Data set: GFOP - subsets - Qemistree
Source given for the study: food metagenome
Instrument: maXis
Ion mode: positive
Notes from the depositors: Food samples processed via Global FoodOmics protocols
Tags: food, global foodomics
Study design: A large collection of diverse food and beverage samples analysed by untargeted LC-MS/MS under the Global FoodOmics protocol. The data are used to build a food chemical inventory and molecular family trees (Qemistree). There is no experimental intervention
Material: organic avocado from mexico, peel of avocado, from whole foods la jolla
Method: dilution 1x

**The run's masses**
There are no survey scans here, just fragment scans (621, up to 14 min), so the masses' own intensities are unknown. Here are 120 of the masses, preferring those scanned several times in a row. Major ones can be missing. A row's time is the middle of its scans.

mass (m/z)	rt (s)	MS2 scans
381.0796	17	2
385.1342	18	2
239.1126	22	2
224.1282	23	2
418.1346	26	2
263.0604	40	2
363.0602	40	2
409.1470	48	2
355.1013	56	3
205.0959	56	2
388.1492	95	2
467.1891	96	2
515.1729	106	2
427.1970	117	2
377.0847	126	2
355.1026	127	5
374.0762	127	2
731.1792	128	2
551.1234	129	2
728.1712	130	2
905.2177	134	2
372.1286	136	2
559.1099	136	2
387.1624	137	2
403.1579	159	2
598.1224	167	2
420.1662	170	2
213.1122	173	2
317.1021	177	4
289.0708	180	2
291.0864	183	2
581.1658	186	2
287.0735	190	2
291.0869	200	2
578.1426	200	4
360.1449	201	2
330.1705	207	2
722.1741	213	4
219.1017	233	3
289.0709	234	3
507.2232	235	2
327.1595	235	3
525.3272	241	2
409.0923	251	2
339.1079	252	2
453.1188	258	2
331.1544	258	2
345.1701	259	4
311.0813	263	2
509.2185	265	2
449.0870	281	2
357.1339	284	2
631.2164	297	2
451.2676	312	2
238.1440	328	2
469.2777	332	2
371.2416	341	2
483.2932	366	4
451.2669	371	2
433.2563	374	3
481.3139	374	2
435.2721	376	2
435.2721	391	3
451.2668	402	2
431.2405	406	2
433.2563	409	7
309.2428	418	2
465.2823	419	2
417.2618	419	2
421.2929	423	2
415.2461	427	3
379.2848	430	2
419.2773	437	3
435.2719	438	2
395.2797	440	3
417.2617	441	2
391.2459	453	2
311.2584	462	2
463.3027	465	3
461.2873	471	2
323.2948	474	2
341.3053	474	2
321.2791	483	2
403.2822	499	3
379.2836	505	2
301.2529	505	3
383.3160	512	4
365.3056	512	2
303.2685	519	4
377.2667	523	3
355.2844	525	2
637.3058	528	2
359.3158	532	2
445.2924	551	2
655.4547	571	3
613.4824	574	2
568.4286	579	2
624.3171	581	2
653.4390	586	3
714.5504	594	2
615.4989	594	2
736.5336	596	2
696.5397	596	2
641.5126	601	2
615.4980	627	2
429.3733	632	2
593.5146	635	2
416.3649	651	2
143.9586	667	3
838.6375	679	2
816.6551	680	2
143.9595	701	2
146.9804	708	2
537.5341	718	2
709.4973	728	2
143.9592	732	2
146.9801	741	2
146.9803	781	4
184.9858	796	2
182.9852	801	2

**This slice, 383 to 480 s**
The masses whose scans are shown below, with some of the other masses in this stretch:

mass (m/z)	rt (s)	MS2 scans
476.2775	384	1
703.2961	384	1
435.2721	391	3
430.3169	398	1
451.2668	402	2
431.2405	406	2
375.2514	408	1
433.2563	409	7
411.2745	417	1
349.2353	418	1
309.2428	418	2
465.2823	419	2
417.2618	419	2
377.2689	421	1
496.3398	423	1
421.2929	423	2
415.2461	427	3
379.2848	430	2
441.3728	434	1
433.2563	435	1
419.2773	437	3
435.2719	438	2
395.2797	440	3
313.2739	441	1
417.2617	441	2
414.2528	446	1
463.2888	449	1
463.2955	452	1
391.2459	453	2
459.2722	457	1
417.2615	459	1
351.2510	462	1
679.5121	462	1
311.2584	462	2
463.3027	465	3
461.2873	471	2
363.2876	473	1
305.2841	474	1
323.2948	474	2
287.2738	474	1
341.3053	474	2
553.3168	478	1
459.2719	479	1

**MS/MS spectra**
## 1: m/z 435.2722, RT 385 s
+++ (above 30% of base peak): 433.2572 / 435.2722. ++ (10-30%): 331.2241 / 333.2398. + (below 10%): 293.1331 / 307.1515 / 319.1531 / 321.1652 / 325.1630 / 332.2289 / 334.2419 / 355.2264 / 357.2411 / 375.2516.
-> Ion C23H40NaO6+, likely [M+Na]+ of C23H40O6; structure open.

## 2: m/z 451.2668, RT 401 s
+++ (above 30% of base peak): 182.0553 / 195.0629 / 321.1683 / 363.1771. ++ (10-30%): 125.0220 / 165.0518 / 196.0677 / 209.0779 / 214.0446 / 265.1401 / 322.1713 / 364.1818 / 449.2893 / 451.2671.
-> Ion C23H40NaO7+, likely [M+Na]+ of C23H40O7; structure open. Confidence 0.75.
Assigned peaks:
  451.2671 C23H40NaO7+ (precursor)
  321.1683 C16H26NaO5+ (loss of C7H14O2)
  209.0779 C9H14NaO4+
  195.0629 C8H12NaO4+
  165.0518 C7H10NaO3+
  125.0220 C4H6NaO3+

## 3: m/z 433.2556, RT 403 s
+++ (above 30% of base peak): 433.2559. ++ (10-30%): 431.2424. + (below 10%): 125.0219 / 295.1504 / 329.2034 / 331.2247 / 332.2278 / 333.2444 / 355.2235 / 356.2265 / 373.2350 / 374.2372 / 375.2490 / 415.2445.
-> Ion formula C23H38NaO6+; adduct and structure open. A better scan would help confirm this.

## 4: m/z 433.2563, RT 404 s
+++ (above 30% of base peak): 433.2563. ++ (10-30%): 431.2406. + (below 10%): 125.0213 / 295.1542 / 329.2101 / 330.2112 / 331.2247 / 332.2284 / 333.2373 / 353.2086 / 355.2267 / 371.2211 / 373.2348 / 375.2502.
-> Ion formula C23H38NaO6+; adduct and structure open. A better scan would help confirm this.

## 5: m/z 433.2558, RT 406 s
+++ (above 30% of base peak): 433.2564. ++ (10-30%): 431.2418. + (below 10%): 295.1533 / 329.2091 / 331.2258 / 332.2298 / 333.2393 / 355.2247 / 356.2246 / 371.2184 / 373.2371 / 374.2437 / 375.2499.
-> Ion formula C23H38NaO6+; adduct and structure open. A better scan would help confirm this. Confidence 0.92.
Assigned peaks:
  433.2564 C23H38NaO6+ (precursor)
  373.2371 C23H33O4+
  355.2247 C21H32NaO3+ (loss of C2H6O3)
  331.2258 C19H32NaO3+ (loss of C4H6O3)
  329.2091 C19H30NaO3+ (loss of C4H8O3)

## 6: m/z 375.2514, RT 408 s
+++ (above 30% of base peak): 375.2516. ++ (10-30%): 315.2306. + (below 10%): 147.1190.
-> Ion formula probably C21H36NaO4+. A better scan would help confirm this. Confidence 0.80.
Assigned peaks:
  375.2516 C21H36NaO4+ (precursor)
  315.2306 C19H32NaO2+ (loss of C2H4O2)

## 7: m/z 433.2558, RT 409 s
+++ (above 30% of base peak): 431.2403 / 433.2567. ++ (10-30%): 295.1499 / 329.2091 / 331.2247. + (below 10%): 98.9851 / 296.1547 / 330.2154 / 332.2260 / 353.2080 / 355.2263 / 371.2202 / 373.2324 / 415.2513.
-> Ion formula C23H38NaO6+; adduct and structure open. A better scan would help confirm this.

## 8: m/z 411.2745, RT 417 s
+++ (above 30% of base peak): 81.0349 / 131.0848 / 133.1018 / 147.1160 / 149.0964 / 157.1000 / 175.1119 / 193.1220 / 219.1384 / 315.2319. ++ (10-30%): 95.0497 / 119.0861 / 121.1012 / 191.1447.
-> Ion formula probably C23H39O6+. Confidence 0.90.
Assigned peaks:
  315.2319 C21H31O2+
  219.1384 C14H19O2+ (loss of C9H20O4)
  193.1220 C12H17O2+
  175.1119 C12H15O+
  149.0964 C10H13O+
  133.1018 C10H13+
  131.0848 C10H11+
  121.1012 C9H13+
  119.0861 C9H11+
  95.0497 C6H7O+

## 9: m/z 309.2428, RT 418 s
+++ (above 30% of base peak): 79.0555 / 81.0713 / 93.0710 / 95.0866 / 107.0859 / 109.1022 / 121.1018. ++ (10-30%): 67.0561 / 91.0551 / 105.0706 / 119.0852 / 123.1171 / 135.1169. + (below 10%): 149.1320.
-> Ion formula C19H33O3+; adduct and structure open. A better scan would help confirm this. Confidence 0.98.
Assigned peaks:
  149.1320 C11H17+ (loss of C8H16O3)
  135.1169 C10H15+ (loss of C9H18O3)
  123.1171 C9H15+ (loss of C10H18O3)
  121.1018 C9H13+ (loss of C10H20O3)
  119.0852 C9H11+ (loss of C10H22O3)
  109.1022 C8H13+
  107.0859 C8H11+
  105.0706 C8H9+
  95.0866 C7H11+
  93.0710 C7H9+
  91.0551 C7H7+

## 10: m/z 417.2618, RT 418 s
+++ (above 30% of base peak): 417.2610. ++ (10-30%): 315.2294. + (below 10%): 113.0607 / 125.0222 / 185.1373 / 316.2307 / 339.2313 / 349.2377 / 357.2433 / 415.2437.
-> Ion formula C23H38NaO5+; adduct and structure open. A better scan would help confirm this. Confidence 0.91.
Assigned peaks:
  417.2610 C23H38NaO5+ (precursor)
  357.2433 C23H33O3+
  315.2294 C19H32NaO2+ (loss of C4H6O3)

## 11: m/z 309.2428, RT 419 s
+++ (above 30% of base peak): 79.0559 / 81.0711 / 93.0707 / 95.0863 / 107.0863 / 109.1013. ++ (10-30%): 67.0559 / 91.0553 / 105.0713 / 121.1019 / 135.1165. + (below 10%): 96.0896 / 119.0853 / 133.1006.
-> Ion formula C19H33O3+; adduct and structure open. A better scan would help confirm this. Confidence 0.98.
Assigned peaks:
  135.1165 C10H15+ (loss of C9H18O3)
  133.1006 C10H13+ (loss of C9H20O3)
  121.1019 C9H13+ (loss of C10H20O3)
  119.0853 C9H11+ (loss of C10H22O3)
  109.1013 C8H13+
  107.0863 C8H11+
  95.0863 C7H11+
  93.0707 C7H9+
  91.0553 C7H7+

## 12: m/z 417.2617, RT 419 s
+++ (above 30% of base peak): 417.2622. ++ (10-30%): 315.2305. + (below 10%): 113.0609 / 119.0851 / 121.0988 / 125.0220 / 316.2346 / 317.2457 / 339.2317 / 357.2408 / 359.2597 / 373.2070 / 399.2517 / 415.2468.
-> Ion formula C23H38NaO5+; adduct and structure open. A better scan would help confirm this. Confidence 0.91.
Assigned peaks:
  417.2622 C23H38NaO5+ (precursor)
  399.2517 C23H36NaO4+ (loss of H2O)
  359.2597 C23H35O3+
  357.2408 C21H34NaO3+ (loss of C2H4O2)
  339.2317 C23H31O2+
  317.2457 C19H34NaO2+ (loss of C4H4O3)
  315.2305 C19H32NaO2+ (loss of C4H6O3)
  125.0220 C4H6NaO3+
  119.0851 C9H11+

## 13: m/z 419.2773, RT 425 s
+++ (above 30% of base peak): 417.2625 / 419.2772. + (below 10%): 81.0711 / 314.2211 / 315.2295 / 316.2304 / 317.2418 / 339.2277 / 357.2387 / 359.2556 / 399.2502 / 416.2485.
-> Ion formula probably C23H40NaO5+.

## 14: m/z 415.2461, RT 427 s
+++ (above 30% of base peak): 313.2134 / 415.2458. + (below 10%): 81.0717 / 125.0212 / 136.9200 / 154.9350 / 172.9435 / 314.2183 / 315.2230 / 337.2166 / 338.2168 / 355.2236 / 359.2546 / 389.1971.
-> Ion C23H36NaO5+, likely [M+Na]+ of C23H36O5; structure open. A better scan would help confirm this. Confidence 0.80.
Assigned peaks:
  415.2458 C23H36NaO5+ (precursor)
  337.2166 C23H29O2+
  313.2134 C19H30NaO2+ (loss of C4H6O3)

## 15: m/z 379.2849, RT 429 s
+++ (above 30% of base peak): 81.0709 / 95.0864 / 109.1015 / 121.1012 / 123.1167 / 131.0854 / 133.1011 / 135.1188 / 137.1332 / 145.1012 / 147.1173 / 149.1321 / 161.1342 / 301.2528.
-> Ion C23H39O4+, likely [M+H]+ of C23H38O4; structure open. Confidence 0.81.
Assigned peaks:
  301.2528 C21H33O+ (loss of C2H6O3)
  149.1321 C11H17+
  147.1173 C11H15+
  145.1012 C11H13+
  137.1332 C10H17+
  133.1011 C10H13+
  131.0854 C10H11+
  123.1167 C9H15+
  121.1012 C9H13+
  109.1015 C8H13+
  95.0864 C7H11+
  81.0709 C6H9+
Candidates for C23H38O4 [M+H]+, with the chance of each:
  Persenone A, CCCCCC=CCC=CCCCCCC=CC(=O)CC(O)COC(C)=O, p=18%
  not listed, p=82%

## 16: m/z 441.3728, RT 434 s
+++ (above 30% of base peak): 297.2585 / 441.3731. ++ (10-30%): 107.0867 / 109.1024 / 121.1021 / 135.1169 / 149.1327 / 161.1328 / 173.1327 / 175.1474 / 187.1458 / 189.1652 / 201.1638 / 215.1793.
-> Ion C30H49O2+, likely [M+H]+ of C30H48O2; structure open. Confidence 0.85. Likely class: Prenol lipids.
Assigned peaks:
  441.3731 C30H49O2+ (precursor)
  297.2585 C22H33+ (loss of C8H16O2)
  215.1793 C16H23+
  201.1638 C15H21+
  173.1327 C13H17+
  161.1328 C12H17+
  149.1327 C11H17+
  135.1169 C10H15+
  121.1021 C9H13+
Candidates for C30H48O2 [M+H]+, with the chance of each:
  Soyaspongenol C, CC1(C)C=CC2(C)CCC3(C)C(=CCC4C5(C)CCC(O)C(C)(CO)C5CCC43C)C2C1, p=9%
  glochidonol, C=C(C)C1CCC2(C)CCC3(C)C(CCC4C5(C)C(O)CC(=O)C(C)(C)C5CCC43C)C12, p=8%
  not listed, p=83%

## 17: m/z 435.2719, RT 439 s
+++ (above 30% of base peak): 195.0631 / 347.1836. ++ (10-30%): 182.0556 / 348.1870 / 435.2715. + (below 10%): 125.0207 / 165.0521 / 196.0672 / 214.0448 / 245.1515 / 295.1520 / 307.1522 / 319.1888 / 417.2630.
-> Ion C23H40NaO6+, likely [M+Na]+ of C23H40O6; structure open. Confidence 0.73.
Assigned peaks:
  435.2715 C23H40NaO6+ (precursor)
  417.2630 C23H38NaO5+ (loss of H2O)
  347.1836 C18H28NaO5+ (loss of C5H12O)
  319.1888 C17H28NaO4+ (loss of C6H12O2)
  307.1522 C15H24NaO5+ (loss of C8H16O)
  295.1520 C14H24NaO5+ (loss of C9H16O)
  245.1515 C14H22NaO2+ (loss of C9H18O4)
  195.0631 C8H12NaO4+
  165.0521 C7H10NaO3+
  125.0207 C4H6NaO3+

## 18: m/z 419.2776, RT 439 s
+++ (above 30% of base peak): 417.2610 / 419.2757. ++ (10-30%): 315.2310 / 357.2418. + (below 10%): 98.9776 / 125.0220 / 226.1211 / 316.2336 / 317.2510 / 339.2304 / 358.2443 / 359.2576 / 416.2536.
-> Ion formula C23H40NaO5+; adduct and structure open. A better scan would help confirm this.

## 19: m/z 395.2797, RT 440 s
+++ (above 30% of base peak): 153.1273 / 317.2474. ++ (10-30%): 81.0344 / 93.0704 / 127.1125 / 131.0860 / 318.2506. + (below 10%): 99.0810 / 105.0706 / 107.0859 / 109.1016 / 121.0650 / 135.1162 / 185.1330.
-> Ion C23H39O5+, likely [M+H]+ of C23H38O5; structure open. Confidence 0.73.
Assigned peaks:
  317.2474 C21H33O2+ (loss of C2H6O3)
  185.1330 C14H17+
  153.1273 C10H17O+
  135.1162 C10H15+
  131.0860 C10H11+
  127.1125 C8H15O+
  121.0650 C8H9O+
  109.1016 C8H13+
  107.0859 C8H11+
  105.0706 C8H9+
  99.0810 C6H11O+
  93.0704 C7H9+
  81.0344 C5H5O+

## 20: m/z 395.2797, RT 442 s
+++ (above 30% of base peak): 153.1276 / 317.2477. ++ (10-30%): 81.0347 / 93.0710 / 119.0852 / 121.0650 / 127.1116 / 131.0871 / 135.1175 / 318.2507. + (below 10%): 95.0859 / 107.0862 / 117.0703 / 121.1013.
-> Ion C23H39O5+, likely [M+H]+ of C23H38O5; structure open. Confidence 0.73.
Assigned peaks:
  317.2477 C21H33O2+ (loss of C2H6O3)
  153.1276 C10H17O+
  135.1175 C10H15+
  127.1116 C8H15O+
  121.1013 C9H13+
  121.0650 C8H9O+
  119.0852 C9H11+
  117.0703 C9H9+
  107.0862 C8H11+
  95.0859 C7H11+
  93.0710 C7H9+

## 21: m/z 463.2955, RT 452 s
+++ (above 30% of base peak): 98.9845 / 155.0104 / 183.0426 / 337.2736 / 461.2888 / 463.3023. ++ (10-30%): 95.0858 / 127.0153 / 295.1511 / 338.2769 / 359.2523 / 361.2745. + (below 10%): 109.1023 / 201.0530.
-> Fragments with one fitting formula: 95.0858 C7H11+.

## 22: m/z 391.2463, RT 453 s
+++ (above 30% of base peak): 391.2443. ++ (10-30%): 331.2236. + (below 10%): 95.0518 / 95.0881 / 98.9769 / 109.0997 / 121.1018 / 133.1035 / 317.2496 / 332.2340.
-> Ion formula probably C21H36NaO5+.

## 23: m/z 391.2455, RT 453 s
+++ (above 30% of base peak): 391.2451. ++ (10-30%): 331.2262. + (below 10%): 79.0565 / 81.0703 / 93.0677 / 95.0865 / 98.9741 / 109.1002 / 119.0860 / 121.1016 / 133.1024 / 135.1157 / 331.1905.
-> Ion formula C21H36NaO5+; adduct and structure open.

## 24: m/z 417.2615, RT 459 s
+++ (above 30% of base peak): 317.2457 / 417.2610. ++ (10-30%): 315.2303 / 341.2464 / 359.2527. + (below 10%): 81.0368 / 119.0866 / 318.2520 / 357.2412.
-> Ion formula probably C23H38NaO5+. Confidence 0.85.
Assigned peaks:
  417.2610 C23H38NaO5+ (precursor)
  357.2412 C21H34NaO3+ (loss of C2H4O2)
  341.2464 C21H34NaO2+ (loss of C2H4O3)
  317.2457 C19H34NaO2+ (loss of C4H4O3)
  315.2303 C19H32NaO2+ (loss of C4H6O3)
  119.0866 C9H11+
Candidates for C23H38O5 [M+Na]+, with the chance of each:
  COC(=O)CC(C)CCC1C(COC(C)=O)=CCC2C(C)(C)C(O)CCC12C, p=11%
  Norhyocholic acid, CC(CC(=O)O)C1CCC2C3C(O)C(O)C4CC(O)CCC4(C)C3CCC12C, p=7%
  COC(=O)CC(C)CCC1C2(C)CCC(OC(C)=O)C(C)(C)C2CC2OC21C, p=4%
  not listed, p=78%

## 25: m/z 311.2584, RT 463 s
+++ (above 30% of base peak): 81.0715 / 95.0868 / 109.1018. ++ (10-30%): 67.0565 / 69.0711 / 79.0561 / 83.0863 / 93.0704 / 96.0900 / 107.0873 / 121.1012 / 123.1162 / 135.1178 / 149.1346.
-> Ion formula C19H35O3+; adduct and structure open. This ion alone may not settle the call.

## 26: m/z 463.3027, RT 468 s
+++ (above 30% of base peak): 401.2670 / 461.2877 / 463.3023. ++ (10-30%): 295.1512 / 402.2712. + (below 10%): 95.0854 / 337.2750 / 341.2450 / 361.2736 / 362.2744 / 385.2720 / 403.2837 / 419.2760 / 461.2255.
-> Ion formula probably C25H44NaO6+. This ion alone may not settle the call.

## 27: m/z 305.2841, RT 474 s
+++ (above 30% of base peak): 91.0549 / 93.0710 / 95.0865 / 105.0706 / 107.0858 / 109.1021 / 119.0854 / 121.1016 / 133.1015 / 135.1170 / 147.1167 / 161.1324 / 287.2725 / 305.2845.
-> Tentatively the lipid FA 21:2 (C21H38O2, [M+H-H2O]+). Confidence 0.58.
Assigned peaks:
  305.2845 C21H37O+ (precursor)
  161.1324 C12H17+ (loss of C9H20O)
  147.1167 C11H15+ (loss of C10H22O)
  135.1170 C10H15+ (loss of C11H22O)
  133.1015 C10H13+ (loss of C11H24O)
  121.1016 C9H13+ (loss of C12H24O)
  119.0854 C9H11+ (loss of C12H26O)
  109.1021 C8H13+ (loss of C13H24O)
  107.0858 C8H11+ (loss of C13H26O)
  105.0706 C8H9+
  95.0865 C7H11+
  93.0710 C7H9+
  91.0549 C7H7+

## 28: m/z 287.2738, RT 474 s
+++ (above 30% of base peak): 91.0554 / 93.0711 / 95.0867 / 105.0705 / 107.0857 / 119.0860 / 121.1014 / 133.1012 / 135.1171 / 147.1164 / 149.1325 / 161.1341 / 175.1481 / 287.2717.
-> Elutes with scan 27, and together they fit one molecule, C21H38O2, as [M+H-H2O]+ there and [M+H-2H2O]+ here. From this scan alone: Fragments with one fitting formula: 149.1325 C11H17+, 135.1171 C10H15+, 133.1012 C10H13+, 121.1014 C9H13+, 119.0860 C9H11+, 107.0857 C8H11+, 105.0705 C8H9+. Ranked ion formulas (unconfirmed): C21H35+, score 0.39.

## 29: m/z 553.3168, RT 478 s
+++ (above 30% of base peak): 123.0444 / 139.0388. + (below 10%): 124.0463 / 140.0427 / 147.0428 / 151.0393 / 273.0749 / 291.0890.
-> Ion formula probably C33H45O7+. Confidence 0.80.
Assigned peaks:
  151.0393 C8H7O3+
  139.0388 C7H7O3+
  123.0444 C7H7O2+

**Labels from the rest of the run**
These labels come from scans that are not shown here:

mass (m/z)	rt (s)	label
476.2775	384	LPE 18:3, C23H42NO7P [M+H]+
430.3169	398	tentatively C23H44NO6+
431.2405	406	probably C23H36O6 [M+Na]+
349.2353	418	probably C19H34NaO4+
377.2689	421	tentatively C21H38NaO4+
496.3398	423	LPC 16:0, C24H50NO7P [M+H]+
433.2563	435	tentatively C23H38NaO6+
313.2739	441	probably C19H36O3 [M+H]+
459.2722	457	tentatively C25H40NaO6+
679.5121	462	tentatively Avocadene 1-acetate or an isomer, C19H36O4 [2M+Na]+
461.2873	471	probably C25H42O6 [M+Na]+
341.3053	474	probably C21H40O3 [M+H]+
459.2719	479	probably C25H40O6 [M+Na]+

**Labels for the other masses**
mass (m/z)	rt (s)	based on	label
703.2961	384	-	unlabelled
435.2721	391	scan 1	probably C23H40O6 [M+Na]+
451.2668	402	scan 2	probably C23H40O7 [M+Na]+
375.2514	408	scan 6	tentatively C21H36NaO4+
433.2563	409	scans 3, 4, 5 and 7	probably C23H38NaO6+
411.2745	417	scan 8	tentatively C23H39O6+
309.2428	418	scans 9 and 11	probably C19H33O3+
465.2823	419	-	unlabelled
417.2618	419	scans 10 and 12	probably C23H38NaO5+
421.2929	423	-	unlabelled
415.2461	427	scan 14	probably C23H36O5 [M+Na]+
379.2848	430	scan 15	probably C23H38O4 [M+H]+
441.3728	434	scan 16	probably C30H48O2 [M+H]+
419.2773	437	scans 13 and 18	tentatively C23H40NaO5+
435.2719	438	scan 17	probably C23H40O6 [M+Na]+
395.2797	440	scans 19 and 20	probably C23H38O5 [M+H]+
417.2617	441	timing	probably [M+Na]+ of the molecule that gives 395.2797 (C23H38O5)
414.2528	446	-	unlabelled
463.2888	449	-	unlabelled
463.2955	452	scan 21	unlabelled
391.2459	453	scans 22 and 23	tentatively C21H36NaO5+
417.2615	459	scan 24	tentatively C23H38NaO5+
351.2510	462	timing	probably [M+Na]+ of the molecule that gives 679.5121 (tentatively Avocadene 1-acetate or an isomer)
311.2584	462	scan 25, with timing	probably [M+H-H2O]+ of the molecule that gives 679.5121 (tentatively Avocadene 1-acetate or an isomer)
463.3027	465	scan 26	tentatively C25H44NaO6+
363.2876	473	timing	probably [M+Na]+ of the molecule that gives 341.3053 (C21H40O3)
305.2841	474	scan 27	tentatively FA 21:2, C21H38O2 [M+H-H2O]+
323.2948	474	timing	probably [M+H]+ of the molecule that gives 305.2841 (tentatively FA 21:2)
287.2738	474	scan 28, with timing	probably [M+H-2H2O]+ of the molecule that gives 305.2841 (tentatively FA 21:2)
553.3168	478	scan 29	tentatively C33H45O7+

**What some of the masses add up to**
- At 440 s, 2 masses probably come from one molecule, C23H38O5: 395.2797 [M+H]+ and 417.2617 [M+Na]+.
- At 462 s, 3 masses probably come from one molecule, tentatively Avocadene 1-acetate or an isomer (C19H36O4): 679.5121 [2M+Na]+, 351.2510 [M+Na]+ and 311.2584 [M+H-H2O]+.
- At 474 s, 3 masses probably come from one molecule, tentatively FA 21:2 (C21H38O2): 305.2841 [M+H-H2O]+, 323.2948 [M+H]+ and 287.2738 [M+H-2H2O]+.
- At 474 s, 2 masses probably come from one molecule, C21H40O3: 341.3053 [M+H]+ and 363.2876 [M+Na]+.